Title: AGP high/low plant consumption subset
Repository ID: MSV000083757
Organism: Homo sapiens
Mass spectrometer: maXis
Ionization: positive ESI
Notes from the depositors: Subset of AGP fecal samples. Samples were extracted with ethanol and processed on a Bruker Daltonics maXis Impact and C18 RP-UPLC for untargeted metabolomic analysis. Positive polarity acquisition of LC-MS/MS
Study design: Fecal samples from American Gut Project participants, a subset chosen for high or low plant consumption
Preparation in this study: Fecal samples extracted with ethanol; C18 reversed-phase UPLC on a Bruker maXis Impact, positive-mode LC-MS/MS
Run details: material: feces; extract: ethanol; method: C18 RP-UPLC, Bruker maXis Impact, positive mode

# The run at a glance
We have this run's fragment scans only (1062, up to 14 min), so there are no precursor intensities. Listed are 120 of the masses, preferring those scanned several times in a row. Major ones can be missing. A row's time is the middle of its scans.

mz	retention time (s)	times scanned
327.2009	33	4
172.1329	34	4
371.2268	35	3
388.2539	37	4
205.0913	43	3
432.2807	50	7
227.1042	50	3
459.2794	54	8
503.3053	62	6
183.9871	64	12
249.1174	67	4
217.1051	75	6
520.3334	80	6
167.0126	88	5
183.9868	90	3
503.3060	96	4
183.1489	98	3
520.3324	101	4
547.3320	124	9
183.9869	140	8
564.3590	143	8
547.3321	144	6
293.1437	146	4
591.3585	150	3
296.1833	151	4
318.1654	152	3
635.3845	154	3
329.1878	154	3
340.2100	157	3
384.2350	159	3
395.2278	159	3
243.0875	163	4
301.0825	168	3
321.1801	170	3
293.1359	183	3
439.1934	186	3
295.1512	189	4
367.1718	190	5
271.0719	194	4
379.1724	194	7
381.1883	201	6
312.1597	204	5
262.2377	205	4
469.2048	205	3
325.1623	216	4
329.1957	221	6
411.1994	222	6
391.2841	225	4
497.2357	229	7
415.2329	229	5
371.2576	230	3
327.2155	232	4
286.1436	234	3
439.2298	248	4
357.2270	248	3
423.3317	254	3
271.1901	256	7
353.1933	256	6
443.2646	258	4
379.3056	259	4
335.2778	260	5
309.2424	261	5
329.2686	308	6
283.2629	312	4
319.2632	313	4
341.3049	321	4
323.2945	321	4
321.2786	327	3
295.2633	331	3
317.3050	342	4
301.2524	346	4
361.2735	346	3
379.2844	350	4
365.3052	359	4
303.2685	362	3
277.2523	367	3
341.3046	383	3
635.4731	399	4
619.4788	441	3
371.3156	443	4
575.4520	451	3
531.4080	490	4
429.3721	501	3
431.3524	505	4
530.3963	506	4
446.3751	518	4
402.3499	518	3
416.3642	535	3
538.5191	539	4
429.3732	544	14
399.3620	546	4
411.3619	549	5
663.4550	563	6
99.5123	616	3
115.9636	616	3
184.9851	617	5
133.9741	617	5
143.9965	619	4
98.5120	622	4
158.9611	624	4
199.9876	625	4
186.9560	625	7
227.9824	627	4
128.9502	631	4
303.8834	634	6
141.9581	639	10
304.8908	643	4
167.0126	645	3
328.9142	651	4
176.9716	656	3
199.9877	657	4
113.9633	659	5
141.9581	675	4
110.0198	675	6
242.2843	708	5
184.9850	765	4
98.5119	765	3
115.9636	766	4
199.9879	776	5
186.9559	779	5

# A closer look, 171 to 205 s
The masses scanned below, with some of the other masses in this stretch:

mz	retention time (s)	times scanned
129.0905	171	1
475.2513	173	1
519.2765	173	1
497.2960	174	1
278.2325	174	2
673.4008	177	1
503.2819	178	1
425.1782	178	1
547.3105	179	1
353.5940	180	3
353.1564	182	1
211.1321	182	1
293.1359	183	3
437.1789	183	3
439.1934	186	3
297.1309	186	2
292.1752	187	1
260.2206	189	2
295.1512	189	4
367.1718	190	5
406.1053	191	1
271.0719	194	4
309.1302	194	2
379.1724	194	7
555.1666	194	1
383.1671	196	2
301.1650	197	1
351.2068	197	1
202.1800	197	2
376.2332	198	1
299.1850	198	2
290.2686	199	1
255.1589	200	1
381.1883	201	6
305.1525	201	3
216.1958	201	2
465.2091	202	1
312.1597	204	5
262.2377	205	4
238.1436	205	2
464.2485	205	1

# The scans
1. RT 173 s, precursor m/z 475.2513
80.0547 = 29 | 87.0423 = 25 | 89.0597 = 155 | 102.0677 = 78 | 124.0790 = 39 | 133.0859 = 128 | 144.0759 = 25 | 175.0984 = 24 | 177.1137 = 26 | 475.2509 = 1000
C21H40NaO10+; most likely C21H40O10 as [M+Na]+. No structure assigned. This ion alone may not settle the call.
Annotated peaks: 89.0597 C4H9O2+; 133.0859 C6H13O3+; 475.2509 C21H40NaO10+ (precursor)

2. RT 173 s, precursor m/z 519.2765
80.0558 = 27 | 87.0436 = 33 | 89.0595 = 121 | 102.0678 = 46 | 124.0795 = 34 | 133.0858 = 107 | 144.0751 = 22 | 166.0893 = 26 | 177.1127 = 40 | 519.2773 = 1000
C23H44NaO11+; most likely C23H44O11 as [M+Na]+. No structure assigned. This ion alone may not settle the call.
Annotated peaks: 87.0436 C4H7O2+; 89.0595 C4H9O2+; 133.0858 C6H13O3+; 177.1127 C8H17O4+; 519.2773 C23H44NaO11+ (precursor)

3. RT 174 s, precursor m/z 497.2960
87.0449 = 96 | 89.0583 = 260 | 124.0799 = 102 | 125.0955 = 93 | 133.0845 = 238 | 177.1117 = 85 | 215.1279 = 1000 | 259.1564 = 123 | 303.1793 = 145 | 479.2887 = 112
Appears at about the same time as scan 2, and the two masses fit one molecule, C23H44O11, as [M+Na]+ there and [M+H]+ here. That would make the ion C23H45O11+.
Annotated peaks: 125.0955 C8H13O+; 177.1117 C8H17O4+; 215.1279 C11H19O4+; 303.1793 C15H27O6+
Structure candidates for C23H44O11 [M+H]+, most likely first: O=C(O)CCCCCCCC(=O)OCCOCCOCCOCCOCCOCCOCCO (in silico), p=14%; none of these, p=86%

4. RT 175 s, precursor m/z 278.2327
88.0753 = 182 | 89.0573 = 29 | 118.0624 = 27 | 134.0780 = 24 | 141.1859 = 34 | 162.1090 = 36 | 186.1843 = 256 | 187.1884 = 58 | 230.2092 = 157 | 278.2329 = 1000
By mass alone: 88.0753 C4H10NO+. No confident formula. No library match.

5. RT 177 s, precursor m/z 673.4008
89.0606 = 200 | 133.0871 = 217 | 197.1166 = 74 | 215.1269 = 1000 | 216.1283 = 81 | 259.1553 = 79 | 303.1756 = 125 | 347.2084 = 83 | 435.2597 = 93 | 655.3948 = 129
C31H61O15+; most likely C31H60O15 as [M+H]+. No structure assigned. This scan alone may not settle the call.
Annotated peaks: 197.1166 C11H17O3+; 215.1269 C11H19O4+; 435.2597 C21H39O9+
Structure candidates for C31H60O15 [M+H]+, most likely first: O=C(O)CCCCCCCC(=O)OCCOCCOCCOCCOCCOCCOCCOCCOCCOCCOCCO (in silico), p=14%; none of these, p=86%

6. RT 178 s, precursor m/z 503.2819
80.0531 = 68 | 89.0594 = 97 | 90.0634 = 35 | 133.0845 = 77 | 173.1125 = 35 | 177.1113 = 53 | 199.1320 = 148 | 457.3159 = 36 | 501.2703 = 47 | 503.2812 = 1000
By mass alone: 89.0594 C4H9O2+. No confident formula. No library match.

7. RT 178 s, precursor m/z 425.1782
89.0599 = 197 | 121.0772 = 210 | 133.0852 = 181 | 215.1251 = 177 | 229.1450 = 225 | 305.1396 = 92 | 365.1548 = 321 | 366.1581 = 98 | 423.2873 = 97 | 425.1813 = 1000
By mass alone: 89.0599 C4H9O2+. No confident formula. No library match.

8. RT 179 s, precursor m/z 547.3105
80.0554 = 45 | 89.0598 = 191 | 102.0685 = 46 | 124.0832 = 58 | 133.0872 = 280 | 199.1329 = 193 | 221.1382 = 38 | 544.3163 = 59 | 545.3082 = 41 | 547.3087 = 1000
Tentative composition C27H47O11+.

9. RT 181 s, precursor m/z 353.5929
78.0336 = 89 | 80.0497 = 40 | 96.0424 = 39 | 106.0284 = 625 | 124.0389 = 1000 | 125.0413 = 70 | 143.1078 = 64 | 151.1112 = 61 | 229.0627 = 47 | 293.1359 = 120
By mass alone: 151.1112 C10H15O+, 124.0389 C6H6NO2+, 78.0336 C5H4N+. No confident formula. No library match.

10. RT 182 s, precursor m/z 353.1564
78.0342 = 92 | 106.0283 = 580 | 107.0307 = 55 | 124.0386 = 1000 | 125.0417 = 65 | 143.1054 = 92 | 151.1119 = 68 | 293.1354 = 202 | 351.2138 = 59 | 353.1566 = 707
Tentative composition C16H26NaO7+. This scan alone may not settle the call. Much of the strong signal is not assigned to this ion.

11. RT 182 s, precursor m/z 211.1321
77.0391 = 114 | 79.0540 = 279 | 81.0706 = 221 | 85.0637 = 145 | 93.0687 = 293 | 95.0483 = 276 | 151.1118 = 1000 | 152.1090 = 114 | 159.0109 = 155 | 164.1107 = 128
C12H19O3+; most likely C12H18O3 as [M+H]+. No structure assigned.
Annotated peaks: 77.0391 C6H5+; 79.0540 C6H7+; 81.0706 C6H9+; 85.0637 C5H9O+; 93.0687 C7H9+; 95.0483 C6H7O+; 151.1118 C10H15O+ loss of C2H4O2
Structure candidates for C12H18O3 [M+H]+, most likely first: Jasmonic acid, CCC=CCC1C(=O)CCC1CC(=O)O, p=8%; (3-oxo-2-pent-4-enylcyclopentyl) acetate, C=CCCCC1C(=O)CCC1OC(C)=O, p=4%; [2-(3-methylbut-2-enyl)-3-oxocyclopentyl] acetate, CC(=O)OC1CCC(=O)C1CC=C(C)C, p=3%; none of these, p=85%

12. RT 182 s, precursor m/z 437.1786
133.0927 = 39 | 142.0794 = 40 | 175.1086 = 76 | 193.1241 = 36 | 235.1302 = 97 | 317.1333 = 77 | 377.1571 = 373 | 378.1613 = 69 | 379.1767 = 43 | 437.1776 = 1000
C20H30NaO9+; most likely C20H30O9 as [M+Na]+. No structure assigned. This scan alone may not settle the call.
Annotated peaks: 175.1086 C10H16NaO+; 235.1302 C12H20NaO3+; 377.1571 C18H26NaO7+ loss of C2H4O2; 437.1776 C20H30NaO9+ (precursor)
Structure candidates for C20H30O9 [M+Na]+, most likely first: C=C(CCOC(C)=O)CC1CC(OC(C)=O)C(OC(C)=O)C(CCOC(C)=O)O1, p=10%; CC(=O)OC(C)CC(CC(CC1CC2CC(CC(=O)O2)O1)OC(C)=O)OC(C)=O (in silico), p=8%; CC(=O)OC(C)CC(CC(CC1CC(OC(C)=O)C=CO1)OC(C)=O)OC(C)=O (in silico), p=5%; C=CC(CC(COC(C)=O)OC(C)=O)OC(C=C)CC(COC(C)=O)OC(C)=O, p=3%; none of these, p=74%

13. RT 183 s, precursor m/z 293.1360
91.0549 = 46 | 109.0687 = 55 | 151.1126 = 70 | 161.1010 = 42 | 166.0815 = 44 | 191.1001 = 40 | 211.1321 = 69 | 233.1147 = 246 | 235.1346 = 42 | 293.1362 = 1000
Tentative composition C14H22NaO5+.

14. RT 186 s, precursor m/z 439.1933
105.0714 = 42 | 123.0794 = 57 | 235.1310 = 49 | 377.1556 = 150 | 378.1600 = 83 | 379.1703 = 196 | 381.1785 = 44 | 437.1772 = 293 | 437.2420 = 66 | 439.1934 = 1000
Tentative composition C20H32NaO9+.
Annotated peaks: 123.0794 C8H11O+; 235.1310 C12H20NaO3+; 377.1556 C18H26NaO7+ loss of C2H6O2; 379.1703 C18H28NaO7+ loss of C2H4O2; 439.1934 C20H32NaO9+ (precursor)

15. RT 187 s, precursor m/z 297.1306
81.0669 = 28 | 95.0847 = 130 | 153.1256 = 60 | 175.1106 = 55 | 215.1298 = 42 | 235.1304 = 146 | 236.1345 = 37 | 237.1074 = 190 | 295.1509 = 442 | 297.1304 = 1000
Ion formula C13H22NaO6+; adduct and structure open. This scan alone may not settle the call.

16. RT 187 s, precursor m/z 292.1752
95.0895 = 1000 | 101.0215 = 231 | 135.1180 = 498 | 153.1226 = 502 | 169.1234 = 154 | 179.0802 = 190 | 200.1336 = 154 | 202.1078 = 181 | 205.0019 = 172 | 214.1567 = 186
Tentative composition C13H26NO6+. This ion alone may not settle the call. Much of the strong signal is not assigned to this ion.

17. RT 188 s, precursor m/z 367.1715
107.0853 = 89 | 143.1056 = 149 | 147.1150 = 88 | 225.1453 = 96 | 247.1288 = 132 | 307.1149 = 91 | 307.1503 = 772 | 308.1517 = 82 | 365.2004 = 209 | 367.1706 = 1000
Tentative composition C17H28NaO7+. This scan alone may not settle the call.
Annotated peaks: 107.0853 C8H11+; 143.1056 C8H15O2+; 225.1453 C11H22NaO3+; 307.1149 C14H20NaO6+ loss of C3H8O; 307.1503 C15H24NaO5+ loss of C2H4O2; 367.1706 C17H28NaO7+ (precursor)

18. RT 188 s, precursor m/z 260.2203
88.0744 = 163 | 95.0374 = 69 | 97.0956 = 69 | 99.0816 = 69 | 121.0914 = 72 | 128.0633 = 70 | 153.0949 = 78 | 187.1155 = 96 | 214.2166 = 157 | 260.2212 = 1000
Tentative composition C14H30NO3+. This scan alone may not settle the call.

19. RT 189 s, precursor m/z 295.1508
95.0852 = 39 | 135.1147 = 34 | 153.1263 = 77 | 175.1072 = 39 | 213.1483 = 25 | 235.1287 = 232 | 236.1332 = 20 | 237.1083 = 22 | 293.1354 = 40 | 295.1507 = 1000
Tentative composition C14H24NaO5+. This scan alone may not settle the call.

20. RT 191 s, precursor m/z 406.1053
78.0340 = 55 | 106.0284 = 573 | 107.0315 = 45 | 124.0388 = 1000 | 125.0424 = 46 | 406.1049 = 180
Level 4: C16H19F3N3O4S+.
Annotated peaks: 106.0284 C6H4NO+; 124.0388 C6H6NO2+; 406.1049 C16H19F3N3O4S+ (precursor)

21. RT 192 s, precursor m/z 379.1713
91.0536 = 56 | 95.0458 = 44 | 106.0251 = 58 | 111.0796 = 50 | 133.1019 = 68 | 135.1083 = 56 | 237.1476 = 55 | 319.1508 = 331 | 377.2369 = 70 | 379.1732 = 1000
Tentative composition C18H28NaO7+. This scan alone may not settle the call.
Annotated peaks: 91.0536 C7H7+; 95.0458 C4H8NaO+; 111.0796 C7H11O+; 133.1019 C10H13+; 237.1476 C14H21O3+; 319.1508 C16H24NaO5+ loss of C2H4O2; 379.1732 C18H28NaO7+ (precursor)

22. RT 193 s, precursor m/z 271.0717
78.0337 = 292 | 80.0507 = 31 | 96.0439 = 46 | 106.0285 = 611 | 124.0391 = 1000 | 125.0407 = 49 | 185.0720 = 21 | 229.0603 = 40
By mass alone: 124.0391 C6H6NO2+, 78.0337 C5H4N+. Formula candidates: C14H11N2O4+, score 0.40. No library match.

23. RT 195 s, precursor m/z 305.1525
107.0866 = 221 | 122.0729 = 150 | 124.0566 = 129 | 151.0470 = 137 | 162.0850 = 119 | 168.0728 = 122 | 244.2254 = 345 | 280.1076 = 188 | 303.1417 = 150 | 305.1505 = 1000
No confident formula. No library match.

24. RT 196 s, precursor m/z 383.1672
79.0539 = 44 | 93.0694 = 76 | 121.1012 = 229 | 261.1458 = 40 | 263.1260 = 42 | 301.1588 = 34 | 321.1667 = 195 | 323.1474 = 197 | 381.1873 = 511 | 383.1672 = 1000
C17H28NaO8+; most likely C17H28O8 as [M+Na]+. No structure assigned.
Annotated peaks: 79.0539 C6H7+; 93.0694 C7H9+; 121.1012 C9H13+; 261.1458 C14H22NaO3+; 321.1667 C16H26NaO5+ loss of CH2O3; 323.1474 C17H23O6+; 383.1672 C17H28NaO8+ (precursor)
Structure candidates for C17H28O8 [M+Na]+, most likely first: 4,6,8-triacetyloxynonan-2-yl acetate, CC(=O)OC(C)CC(CC(CC(C)OC(C)=O)OC(C)=O)OC(C)=O, p=25%; [5-acetyloxy-3,3-bis(2-acetyloxyethyl)pentyl] acetate, CC(=O)OCCC(CCOC(C)=O)(CCOC(C)=O)CCOC(C)=O, p=23%; [(2R,3R,4R,5S)-3,4,5-triacetyloxynonan-2-yl] acetate, CCCCC(OC(C)=O)C(OC(C)=O)C(OC(C)=O)C(C)OC(C)=O, p=8%; none of these, p=44%

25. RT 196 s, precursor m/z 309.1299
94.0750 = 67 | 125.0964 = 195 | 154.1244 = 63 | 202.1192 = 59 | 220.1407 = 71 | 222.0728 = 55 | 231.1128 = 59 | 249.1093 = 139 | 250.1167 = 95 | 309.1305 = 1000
Tentative composition C14H22NaO6+. This scan alone may not settle the call.

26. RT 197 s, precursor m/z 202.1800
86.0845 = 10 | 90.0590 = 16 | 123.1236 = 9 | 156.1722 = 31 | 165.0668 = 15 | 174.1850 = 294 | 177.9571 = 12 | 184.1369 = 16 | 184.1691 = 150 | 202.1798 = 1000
C11H24NO2+; most likely C11H23NO2 as [M+H]+. No structure assigned. This scan alone may not settle the call.
Annotated peaks: 174.1850 C10H24NO+ loss of CO; 184.1691 C11H22NO+ loss of H2O; 202.1798 C11H24NO2+ (precursor)

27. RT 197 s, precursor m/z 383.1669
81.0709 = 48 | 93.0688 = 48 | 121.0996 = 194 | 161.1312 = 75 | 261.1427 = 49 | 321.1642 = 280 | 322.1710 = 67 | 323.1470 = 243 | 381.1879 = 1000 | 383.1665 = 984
Ion formula C17H28NaO8+; adduct and structure open. This scan alone may not settle the call.

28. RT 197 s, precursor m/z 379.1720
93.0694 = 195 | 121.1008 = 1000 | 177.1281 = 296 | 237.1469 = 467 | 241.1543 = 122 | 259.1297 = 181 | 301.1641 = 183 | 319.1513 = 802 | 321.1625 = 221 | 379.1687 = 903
Precursor loses C2H4O2 to 319.1513. By mass alone: 121.1008 C9H13+, 93.0694 C7H9+. No confident formula. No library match.

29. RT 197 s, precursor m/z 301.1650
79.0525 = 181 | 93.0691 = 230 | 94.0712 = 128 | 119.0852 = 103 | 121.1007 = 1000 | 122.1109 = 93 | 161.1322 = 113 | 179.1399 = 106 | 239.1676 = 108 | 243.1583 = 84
Ion formula C15H25O6+; adduct and structure open. This scan alone may not settle the call.
Annotated peaks: 93.0691 C7H9+; 119.0852 C9H11+; 121.1007 C9H13+; 161.1322 C12H17+; 243.1583 C13H23O4+ loss of C2H2O2

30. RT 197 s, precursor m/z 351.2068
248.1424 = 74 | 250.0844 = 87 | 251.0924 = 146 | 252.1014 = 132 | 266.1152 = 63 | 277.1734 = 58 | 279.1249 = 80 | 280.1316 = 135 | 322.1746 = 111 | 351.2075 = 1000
Ion formula C22H27N2O2+; adduct and structure open.

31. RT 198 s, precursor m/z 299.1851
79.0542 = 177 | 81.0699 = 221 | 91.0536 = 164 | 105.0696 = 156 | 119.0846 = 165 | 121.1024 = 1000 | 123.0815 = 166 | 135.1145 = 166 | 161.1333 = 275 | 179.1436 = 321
Tentative composition C16H27O5+.

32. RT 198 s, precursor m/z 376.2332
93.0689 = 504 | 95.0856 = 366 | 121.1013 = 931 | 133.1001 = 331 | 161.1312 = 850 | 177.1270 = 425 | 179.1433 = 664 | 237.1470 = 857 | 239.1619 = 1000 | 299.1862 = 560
Tentative composition C18H34NO7+.
Annotated peaks: 93.0689 C7H9+; 95.0856 C7H11+; 121.1013 C9H13+; 133.1001 C10H13+; 161.1312 C12H17+; 177.1270 C12H17O+; 179.1433 C12H19O+

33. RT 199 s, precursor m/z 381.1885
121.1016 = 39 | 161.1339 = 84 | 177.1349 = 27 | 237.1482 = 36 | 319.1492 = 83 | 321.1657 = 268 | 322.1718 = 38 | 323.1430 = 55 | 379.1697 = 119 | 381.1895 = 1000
Tentative composition C18H30NaO7+. This scan alone may not settle the call.

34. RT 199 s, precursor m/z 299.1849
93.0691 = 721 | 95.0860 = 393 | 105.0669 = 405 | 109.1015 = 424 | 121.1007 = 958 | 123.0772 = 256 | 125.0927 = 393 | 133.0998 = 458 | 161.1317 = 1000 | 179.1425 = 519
Ion formula C16H27O5+; adduct and structure open.

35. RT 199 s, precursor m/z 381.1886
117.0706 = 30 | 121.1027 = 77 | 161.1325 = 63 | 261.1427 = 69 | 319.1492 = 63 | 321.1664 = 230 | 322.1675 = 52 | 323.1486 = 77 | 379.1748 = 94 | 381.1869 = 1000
Tentative composition C18H30NaO7+. This scan alone may not settle the call.

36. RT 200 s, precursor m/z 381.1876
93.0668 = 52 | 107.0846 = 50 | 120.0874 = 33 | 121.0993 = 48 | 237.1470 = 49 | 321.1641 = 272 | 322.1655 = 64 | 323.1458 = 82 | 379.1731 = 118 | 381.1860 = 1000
Tentative composition C18H30NaO7+.

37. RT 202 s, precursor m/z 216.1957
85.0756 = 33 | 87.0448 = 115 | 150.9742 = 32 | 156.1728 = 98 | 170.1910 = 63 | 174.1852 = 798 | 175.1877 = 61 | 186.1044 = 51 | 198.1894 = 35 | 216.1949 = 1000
Ion formula C12H26NO2+; adduct and structure open. This scan alone may not settle the call.
Annotated peaks: 87.0448 C4H7O2+; 174.1852 C10H24NO+ loss of C2H2O; 216.1949 C12H26NO2+ (precursor)

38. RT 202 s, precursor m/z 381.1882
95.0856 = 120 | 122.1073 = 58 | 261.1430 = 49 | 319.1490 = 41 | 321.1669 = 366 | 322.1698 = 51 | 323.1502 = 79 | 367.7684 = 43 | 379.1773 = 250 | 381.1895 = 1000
Tentative composition C18H30NaO7+.

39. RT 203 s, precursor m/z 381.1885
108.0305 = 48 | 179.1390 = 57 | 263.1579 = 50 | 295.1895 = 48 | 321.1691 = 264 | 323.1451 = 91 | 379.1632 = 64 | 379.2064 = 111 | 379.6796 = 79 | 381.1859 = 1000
Tentative composition C18H30NaO7+.

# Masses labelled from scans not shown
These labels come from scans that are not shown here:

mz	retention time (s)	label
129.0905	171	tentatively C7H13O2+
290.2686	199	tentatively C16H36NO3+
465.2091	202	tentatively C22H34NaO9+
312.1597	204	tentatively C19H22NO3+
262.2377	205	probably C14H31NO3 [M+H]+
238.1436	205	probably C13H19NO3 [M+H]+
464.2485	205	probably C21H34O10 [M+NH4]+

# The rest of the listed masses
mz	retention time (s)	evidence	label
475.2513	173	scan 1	probably C21H40O10 [M+Na]+
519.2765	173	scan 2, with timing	probably [M+Na]+ of the molecule that gives 497.2960 (C23H44O11)
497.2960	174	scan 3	probably C23H44O11 [M+H]+
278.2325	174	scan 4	unknown
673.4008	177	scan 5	probably C31H60O15 [M+H]+
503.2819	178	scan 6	unknown
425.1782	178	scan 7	unknown
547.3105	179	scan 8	tentatively C27H47O11+
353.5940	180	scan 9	unknown
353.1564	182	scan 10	tentatively C16H26NaO7+ (the spectrum may be mixed)
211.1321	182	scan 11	probably C12H18O3 [M+H]+
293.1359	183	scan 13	tentatively C14H22NaO5+
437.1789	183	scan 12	probably C20H30O9 [M+Na]+
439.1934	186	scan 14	tentatively C20H32NaO9+
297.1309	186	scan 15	probably C13H22NaO6+
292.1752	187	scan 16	tentatively C13H26NO6+ (the spectrum may be mixed)
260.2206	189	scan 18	tentatively C14H30NO3+
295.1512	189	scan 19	tentatively C14H24NaO5+
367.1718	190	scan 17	tentatively C17H28NaO7+
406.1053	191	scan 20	C16H19F3N3O4S+
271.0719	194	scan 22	unknown
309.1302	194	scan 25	tentatively C14H22NaO6+
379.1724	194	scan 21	tentatively C18H28NaO7+
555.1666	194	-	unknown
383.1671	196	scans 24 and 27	probably C17H28O8 [M+Na]+
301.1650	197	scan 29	probably C15H25O6+
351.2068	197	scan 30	probably C22H27N2O2+
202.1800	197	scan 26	probably C11H23NO2 [M+H]+
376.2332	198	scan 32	tentatively C18H34NO7+
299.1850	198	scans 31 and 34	tentatively C16H27O5+
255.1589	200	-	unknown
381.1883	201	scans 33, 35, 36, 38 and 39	tentatively C18H30NaO7+
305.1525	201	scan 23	unknown
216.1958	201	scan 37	probably C12H26NO2+

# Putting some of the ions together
- At 174 s, 2 masses probably come from one molecule, C23H44O11: 497.2960 [M+H]+ and 519.2765 [M+Na]+.